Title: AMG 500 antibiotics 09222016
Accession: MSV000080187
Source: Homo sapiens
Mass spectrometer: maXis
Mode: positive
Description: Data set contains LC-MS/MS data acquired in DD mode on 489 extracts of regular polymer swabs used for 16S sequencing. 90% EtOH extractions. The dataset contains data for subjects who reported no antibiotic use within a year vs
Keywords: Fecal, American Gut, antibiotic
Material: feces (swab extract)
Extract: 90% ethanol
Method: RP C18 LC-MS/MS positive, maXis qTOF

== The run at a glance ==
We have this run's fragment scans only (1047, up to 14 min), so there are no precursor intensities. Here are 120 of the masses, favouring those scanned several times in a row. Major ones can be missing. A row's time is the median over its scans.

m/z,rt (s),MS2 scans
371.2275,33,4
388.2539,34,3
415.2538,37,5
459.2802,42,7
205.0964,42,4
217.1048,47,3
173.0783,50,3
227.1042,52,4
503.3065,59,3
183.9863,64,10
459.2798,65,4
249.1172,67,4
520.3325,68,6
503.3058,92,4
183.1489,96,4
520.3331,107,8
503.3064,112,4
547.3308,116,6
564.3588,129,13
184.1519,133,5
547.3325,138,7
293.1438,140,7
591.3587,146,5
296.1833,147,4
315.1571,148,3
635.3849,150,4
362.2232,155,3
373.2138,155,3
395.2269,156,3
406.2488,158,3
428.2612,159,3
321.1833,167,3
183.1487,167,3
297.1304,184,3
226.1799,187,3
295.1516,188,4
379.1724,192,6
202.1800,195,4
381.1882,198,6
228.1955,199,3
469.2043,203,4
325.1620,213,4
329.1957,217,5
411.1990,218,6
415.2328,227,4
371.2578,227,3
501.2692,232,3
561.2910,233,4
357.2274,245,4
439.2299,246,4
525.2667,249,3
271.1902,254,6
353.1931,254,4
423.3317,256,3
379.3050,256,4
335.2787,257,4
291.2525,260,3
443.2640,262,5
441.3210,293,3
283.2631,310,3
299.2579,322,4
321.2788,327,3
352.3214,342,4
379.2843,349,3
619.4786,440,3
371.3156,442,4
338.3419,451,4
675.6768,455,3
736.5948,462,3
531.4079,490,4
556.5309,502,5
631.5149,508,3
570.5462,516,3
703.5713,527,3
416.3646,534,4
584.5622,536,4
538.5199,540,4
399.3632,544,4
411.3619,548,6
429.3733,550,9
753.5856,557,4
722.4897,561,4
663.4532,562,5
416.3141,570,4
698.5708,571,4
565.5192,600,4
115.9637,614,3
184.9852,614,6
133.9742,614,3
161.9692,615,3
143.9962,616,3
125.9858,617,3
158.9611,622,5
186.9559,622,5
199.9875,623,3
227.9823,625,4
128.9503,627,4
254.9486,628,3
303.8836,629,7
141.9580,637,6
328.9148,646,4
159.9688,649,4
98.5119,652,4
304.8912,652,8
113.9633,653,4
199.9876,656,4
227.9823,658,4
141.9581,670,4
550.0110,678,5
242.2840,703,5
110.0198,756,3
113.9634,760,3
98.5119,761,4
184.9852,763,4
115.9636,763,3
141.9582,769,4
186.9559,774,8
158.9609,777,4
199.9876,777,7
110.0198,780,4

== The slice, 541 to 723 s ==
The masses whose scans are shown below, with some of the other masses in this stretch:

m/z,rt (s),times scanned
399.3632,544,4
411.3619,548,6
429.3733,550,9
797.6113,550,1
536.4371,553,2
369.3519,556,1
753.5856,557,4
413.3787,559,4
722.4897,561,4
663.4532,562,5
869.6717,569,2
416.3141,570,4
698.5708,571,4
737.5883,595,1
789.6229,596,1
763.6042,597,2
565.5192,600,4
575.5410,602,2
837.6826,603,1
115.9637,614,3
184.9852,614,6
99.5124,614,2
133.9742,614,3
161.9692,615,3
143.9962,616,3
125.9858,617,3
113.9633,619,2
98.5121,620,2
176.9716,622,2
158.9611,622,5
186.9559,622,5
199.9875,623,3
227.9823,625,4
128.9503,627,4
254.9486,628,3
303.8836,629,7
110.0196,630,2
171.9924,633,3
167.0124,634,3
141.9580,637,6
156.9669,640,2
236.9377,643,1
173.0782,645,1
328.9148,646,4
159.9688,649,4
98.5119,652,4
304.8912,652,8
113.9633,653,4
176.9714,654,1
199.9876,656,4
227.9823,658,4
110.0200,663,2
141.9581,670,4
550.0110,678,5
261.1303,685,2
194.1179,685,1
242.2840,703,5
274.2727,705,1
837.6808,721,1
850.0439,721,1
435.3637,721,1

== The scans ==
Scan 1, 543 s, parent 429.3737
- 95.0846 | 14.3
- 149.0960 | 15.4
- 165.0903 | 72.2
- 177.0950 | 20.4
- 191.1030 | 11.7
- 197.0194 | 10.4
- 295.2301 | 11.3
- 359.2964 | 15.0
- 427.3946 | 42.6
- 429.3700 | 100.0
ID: Ion formula probably C29H49O2+.

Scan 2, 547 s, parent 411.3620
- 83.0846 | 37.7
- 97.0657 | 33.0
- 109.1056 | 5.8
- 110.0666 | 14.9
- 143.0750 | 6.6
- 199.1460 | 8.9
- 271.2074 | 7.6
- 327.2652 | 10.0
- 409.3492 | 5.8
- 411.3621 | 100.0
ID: Ion formula probably C29H47O+. This scan alone may not settle the call.

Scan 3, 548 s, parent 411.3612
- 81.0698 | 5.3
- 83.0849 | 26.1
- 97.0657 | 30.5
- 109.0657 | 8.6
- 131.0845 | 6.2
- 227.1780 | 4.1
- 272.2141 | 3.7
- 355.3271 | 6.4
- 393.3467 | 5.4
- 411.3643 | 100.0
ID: Ion formula probably C29H47O+. This scan alone may not settle the call.

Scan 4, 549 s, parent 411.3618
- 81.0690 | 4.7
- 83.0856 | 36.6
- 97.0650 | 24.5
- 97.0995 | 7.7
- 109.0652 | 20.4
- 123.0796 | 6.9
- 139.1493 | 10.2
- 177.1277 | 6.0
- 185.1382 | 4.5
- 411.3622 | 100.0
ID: Ion formula probably C29H47O+. Class: Steroids and steroid derivatives.
Chance of each structure: 14% Stigmasta-4,22-dien-3-one, CCC(C=CC(C)C1CCC2C3CCC4=CC(=O)CCC4(C)C3CCC12C)C(C)C as [M+H]+; 13% CCC(=CCC(C)C)C(C)C1CCC2C3CCC4=CC(=O)CCC4(C)C3CCC12C as [M+H]+; 9% C=C(CCC(C)C1CCC2C3CCC4=CC(=O)CCC4(C)C3CCC12C)C(C)(C)C as [M+H]+; 5% Halosterol A, CCC(CC(O)C(C)C1CCC2C3CCC4=CC(=O)CCC4(C)C3CCC12C)C(C)C as [M+H-H2O]+; 4% CC=C(CCC(C)C1CCC2C3CCC4=CC(=O)CCC4(C)C3CCC12C)C(C)C as [M+H]+; 55% something else

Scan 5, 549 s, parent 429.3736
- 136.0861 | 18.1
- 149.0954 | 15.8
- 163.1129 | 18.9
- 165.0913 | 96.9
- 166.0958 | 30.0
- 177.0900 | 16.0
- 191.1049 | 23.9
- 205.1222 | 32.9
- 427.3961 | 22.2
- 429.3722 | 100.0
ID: Composition C29H49O2+; not identified further.

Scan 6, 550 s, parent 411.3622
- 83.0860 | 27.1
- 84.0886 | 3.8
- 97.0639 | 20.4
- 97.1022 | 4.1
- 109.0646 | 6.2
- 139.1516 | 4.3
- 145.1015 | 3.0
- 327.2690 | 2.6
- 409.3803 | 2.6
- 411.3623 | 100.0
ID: Ion formula probably C29H47O+. This scan alone may not settle the call.
Chance of each structure for C29H46O [M+H]+: 18% Stigmasta-4,22-dien-3-one, CCC(C=CC(C)C1CCC2C3CCC4=CC(=O)CCC4(C)C3CCC12C)C(C)C; 7% CC(C)=C(C)CCC(C)C1CCC2C3C(C)CC4=CC(=O)CCC4(C)C3CCC12C; 7% C=C(CCC(C)C1CCC2C3CCC4=CC(=O)CCC4(C)C3CCC12C)C(C)(C)C; 68% something else

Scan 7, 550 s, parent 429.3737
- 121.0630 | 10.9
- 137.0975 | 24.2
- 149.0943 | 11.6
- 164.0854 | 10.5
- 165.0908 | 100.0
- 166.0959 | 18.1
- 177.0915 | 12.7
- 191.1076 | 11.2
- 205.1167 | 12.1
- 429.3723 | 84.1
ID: Composition C29H49O2+; not identified further. This scan alone may not settle the call.

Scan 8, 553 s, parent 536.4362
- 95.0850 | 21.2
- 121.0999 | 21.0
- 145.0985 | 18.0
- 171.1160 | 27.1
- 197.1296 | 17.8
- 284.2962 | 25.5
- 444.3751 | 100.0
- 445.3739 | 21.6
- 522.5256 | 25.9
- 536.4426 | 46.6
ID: Losses from the precursor: C3H9NO2 to 445.3739. Fragments with one fitting formula: 171.1160 C13H15+, 95.0850 C7H11+.

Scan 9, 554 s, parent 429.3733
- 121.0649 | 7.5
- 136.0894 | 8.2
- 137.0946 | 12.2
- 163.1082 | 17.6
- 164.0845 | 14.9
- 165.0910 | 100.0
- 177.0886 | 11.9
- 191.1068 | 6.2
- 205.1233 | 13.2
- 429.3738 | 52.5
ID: Composition C29H49O2+; not identified further. This scan alone may not settle the call.

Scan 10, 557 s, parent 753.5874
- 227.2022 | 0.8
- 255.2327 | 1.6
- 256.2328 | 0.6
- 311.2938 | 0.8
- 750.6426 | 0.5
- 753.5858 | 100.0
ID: Ion formula probably C44H81O9+. This scan alone may not settle the call.
Chance of each structure for C44H80O9 [M+H]+: 26% CCCCCCCCCCCCCCCC(=O)OCCOCCOCCOCCOCCOCCOCCOc1ccc(CCCCCCCC)cc1; 74% something else

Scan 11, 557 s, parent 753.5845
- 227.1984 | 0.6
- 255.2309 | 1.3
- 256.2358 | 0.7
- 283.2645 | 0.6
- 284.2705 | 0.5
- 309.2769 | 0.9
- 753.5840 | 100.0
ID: Ion formula probably C44H81O9+. This scan alone may not settle the call.
Chance of each structure for C44H80O9 [M+H]+: 23% CCCCCCCCCCCCCCCC(=O)OCCOCCOCCOCCOCCOCCOCCOc1ccc(CCCCCCCC)cc1; 77% something else

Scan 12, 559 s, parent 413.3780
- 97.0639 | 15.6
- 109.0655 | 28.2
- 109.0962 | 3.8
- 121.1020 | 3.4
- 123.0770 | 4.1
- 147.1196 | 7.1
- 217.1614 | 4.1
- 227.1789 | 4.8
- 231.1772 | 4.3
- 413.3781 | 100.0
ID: Fragments: 227.1789 C17H23+, 109.0655 C7H9O+, 97.0639 C6H9O+. Composition C29H49O+; not identified further. Class: Steroids and steroid derivatives.
Chance of each structure for C29H48O [M+H]+: 7% CC(C)CCCC(C)C1CCC2C3C(CCC12C)C1(C)CCC(=O)C=C1CC3(C)C; 6% CCC1CC2=CC(=O)CCC2(C)C2CCC3(C)C(C(C)CCCC(C)C)CCC3C12; 87% something else

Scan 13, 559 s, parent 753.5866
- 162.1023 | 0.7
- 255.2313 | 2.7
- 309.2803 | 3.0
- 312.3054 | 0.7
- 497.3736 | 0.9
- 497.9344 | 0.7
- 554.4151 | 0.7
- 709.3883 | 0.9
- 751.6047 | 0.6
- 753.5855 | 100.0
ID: Ion formula probably C44H81O9+. This scan alone may not settle the call.

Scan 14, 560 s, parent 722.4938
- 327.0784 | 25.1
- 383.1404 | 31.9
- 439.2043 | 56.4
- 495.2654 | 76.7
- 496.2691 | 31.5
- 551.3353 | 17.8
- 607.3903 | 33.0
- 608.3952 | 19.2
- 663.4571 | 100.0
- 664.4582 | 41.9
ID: Ion formula probably C44H69NO5P+.

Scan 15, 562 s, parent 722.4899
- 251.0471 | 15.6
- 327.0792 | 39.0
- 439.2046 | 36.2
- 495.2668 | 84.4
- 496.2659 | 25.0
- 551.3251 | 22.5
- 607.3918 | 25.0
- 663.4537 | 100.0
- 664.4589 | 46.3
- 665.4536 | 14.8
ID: Ion formula probably C44H69NO5P+.

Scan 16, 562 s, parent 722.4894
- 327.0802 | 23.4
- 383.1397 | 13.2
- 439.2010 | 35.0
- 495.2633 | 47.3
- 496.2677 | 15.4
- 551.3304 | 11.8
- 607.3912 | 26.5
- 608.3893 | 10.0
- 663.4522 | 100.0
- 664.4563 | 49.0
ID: Ion formula probably C44H69NO5P+.

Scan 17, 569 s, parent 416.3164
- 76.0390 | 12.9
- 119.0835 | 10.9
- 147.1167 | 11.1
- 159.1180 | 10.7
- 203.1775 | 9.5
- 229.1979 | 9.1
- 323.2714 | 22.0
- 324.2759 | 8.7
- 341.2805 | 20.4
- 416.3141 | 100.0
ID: Composition C26H42NO3+; not identified further. This scan alone may not settle the call.

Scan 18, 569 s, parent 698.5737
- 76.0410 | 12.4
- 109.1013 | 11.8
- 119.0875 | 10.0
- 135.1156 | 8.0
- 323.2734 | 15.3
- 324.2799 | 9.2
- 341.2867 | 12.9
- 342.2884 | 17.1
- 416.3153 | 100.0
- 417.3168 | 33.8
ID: Likely formula C44H75NO5 ([M+H]+, ion C44H76NO5+). This scan alone may not settle the call.
Chance of each structure for C44H75NO5 [M+H]+: 40% CCCCCCCCC=CCCCCCCCC(=O)OC1CCC2(C)C(CCC3C2CCC2(C)C(C(C)CCC(=O)NCC(=O)O)CCC32)C1; 60% something else

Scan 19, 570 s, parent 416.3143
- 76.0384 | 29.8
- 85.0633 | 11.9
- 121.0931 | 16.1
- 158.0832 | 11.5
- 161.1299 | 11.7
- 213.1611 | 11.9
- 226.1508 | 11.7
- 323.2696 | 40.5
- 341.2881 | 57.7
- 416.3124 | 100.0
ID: Ion formula probably C26H42NO3+. This scan alone may not settle the call. Much of the strong signal is not assigned to this ion.

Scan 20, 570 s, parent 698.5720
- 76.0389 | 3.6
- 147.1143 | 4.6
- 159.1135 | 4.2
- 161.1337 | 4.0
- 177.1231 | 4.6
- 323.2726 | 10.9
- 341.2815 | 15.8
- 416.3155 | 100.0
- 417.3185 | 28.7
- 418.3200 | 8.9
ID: Likely formula C44H75NO5 ([M+H]+, ion C44H76NO5+). This scan alone may not settle the call.
Chance of each structure for C44H75NO5 [M+H]+: 40% CCCCCCCCC=CCCCCCCCC(=O)OC1CCC2(C)C(CCC3C2CCC2(C)C(C(C)CCC(=O)NCC(=O)O)CCC32)C1; 60% something else

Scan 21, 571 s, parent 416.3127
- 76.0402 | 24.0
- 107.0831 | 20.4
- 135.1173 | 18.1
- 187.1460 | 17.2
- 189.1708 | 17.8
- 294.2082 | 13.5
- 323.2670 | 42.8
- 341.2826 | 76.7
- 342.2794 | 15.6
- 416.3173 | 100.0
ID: Fragments with one fitting formula: 135.1173 C10H15+, 76.0402 C2H6NO2+.

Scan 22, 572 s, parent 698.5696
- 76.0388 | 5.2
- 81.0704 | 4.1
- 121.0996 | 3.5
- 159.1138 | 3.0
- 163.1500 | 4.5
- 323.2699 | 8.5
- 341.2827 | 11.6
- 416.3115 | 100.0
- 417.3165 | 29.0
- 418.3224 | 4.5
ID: Ion formula probably C44H76NO5+. This scan alone may not settle the call. Much of the strong signal is not assigned to this ion.

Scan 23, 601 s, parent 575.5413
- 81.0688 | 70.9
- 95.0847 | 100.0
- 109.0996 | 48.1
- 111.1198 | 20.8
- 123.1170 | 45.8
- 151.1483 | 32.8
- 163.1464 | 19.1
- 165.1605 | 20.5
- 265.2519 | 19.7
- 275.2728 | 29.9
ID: Fragments with one fitting formula: 151.1483 C11H19+, 123.1170 C9H15+, 95.0847 C7H11+.

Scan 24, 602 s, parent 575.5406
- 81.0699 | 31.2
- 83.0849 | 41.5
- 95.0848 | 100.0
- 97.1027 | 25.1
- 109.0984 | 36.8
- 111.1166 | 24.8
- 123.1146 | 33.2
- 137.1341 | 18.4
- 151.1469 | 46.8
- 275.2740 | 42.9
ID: Candidate ion formulas, none certain: C38H71O3+, score 0.72. Top candidate: [M+H]+ of C38H70O3. Assuming C38H71O3+: peaks explained: 275.2740 C20H35+, 151.1469 C11H19+, 111.1166 C8H15+, 95.0848 C7H11+, 83.0849 C6H11+, 81.0699 C6H9+.

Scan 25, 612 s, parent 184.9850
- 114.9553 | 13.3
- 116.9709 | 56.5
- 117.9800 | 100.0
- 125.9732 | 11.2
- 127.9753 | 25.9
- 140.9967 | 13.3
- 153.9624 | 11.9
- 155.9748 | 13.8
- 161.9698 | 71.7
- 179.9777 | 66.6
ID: Reads as inorganic or metal-containing ion.

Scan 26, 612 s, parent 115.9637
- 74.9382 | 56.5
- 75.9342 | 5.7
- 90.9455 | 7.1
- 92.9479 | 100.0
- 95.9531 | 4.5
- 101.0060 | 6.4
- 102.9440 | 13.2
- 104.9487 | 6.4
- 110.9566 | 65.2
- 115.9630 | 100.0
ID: Reads as inorganic or metal-containing ion.

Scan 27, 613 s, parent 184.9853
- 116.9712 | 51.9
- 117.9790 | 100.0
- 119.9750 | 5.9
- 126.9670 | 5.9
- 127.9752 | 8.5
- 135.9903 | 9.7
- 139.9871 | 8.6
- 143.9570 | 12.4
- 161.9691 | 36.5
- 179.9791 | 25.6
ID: Reads as inorganic or metal-containing ion.

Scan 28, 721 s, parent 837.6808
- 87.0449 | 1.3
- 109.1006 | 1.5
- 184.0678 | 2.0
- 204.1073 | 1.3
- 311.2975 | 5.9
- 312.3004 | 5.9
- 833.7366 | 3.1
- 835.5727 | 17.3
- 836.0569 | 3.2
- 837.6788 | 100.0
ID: Ion formula probably C48H94NaO9+. This ion alone may not settle the call.

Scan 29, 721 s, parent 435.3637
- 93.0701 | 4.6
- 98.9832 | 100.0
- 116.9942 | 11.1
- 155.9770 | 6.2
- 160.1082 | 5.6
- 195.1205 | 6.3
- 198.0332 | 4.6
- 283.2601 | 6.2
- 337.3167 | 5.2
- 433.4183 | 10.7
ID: Likely formula C24H51O4P ([M+H]+, ion C24H52O4P+). Class: Organic phosphoric acids and derivatives.

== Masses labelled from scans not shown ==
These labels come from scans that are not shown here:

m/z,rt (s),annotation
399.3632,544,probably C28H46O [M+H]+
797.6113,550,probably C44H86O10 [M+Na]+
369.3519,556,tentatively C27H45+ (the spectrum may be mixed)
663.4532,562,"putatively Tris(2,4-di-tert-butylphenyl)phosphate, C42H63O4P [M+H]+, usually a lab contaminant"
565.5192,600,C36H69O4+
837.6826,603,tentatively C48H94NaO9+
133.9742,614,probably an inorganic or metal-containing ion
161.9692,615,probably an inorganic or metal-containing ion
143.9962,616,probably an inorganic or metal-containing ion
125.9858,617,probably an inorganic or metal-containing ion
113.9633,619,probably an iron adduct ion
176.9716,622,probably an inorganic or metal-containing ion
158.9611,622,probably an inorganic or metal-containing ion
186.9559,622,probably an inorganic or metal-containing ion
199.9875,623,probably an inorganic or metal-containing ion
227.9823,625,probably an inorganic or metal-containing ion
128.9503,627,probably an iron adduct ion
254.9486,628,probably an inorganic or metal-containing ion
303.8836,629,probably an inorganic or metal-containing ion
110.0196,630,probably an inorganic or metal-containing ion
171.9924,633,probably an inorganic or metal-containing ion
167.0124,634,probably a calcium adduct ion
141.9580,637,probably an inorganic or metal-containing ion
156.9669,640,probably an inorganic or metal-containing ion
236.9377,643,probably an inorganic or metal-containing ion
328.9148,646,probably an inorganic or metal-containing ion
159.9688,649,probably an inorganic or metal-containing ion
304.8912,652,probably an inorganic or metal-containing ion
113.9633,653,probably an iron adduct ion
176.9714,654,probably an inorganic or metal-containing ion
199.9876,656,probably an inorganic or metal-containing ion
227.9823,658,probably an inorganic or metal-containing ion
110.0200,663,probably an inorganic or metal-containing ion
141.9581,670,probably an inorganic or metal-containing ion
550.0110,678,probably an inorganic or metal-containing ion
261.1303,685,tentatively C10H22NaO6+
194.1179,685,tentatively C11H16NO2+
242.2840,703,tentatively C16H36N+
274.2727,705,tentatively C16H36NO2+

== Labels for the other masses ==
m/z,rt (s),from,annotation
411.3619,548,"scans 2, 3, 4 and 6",tentatively C29H47O+
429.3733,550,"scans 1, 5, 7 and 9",tentatively C29H49O2+
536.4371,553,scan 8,unlabelled
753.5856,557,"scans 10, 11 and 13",tentatively C44H81O9+
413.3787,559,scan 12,C29H49O+
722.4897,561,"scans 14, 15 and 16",tentatively C44H69NO5P+
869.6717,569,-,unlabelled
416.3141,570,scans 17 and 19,probably C26H42NO3+
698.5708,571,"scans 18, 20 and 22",probably C44H75NO5 [M+H]+
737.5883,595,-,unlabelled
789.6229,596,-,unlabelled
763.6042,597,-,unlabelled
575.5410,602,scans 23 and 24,unlabelled
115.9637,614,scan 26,probably an inorganic or metal-containing ion
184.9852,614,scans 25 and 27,probably an inorganic or metal-containing ion
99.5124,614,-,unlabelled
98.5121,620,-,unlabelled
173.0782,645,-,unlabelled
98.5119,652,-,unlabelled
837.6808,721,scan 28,tentatively C48H94NaO9+
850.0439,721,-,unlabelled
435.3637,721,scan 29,probably C24H51O4P [M+H]+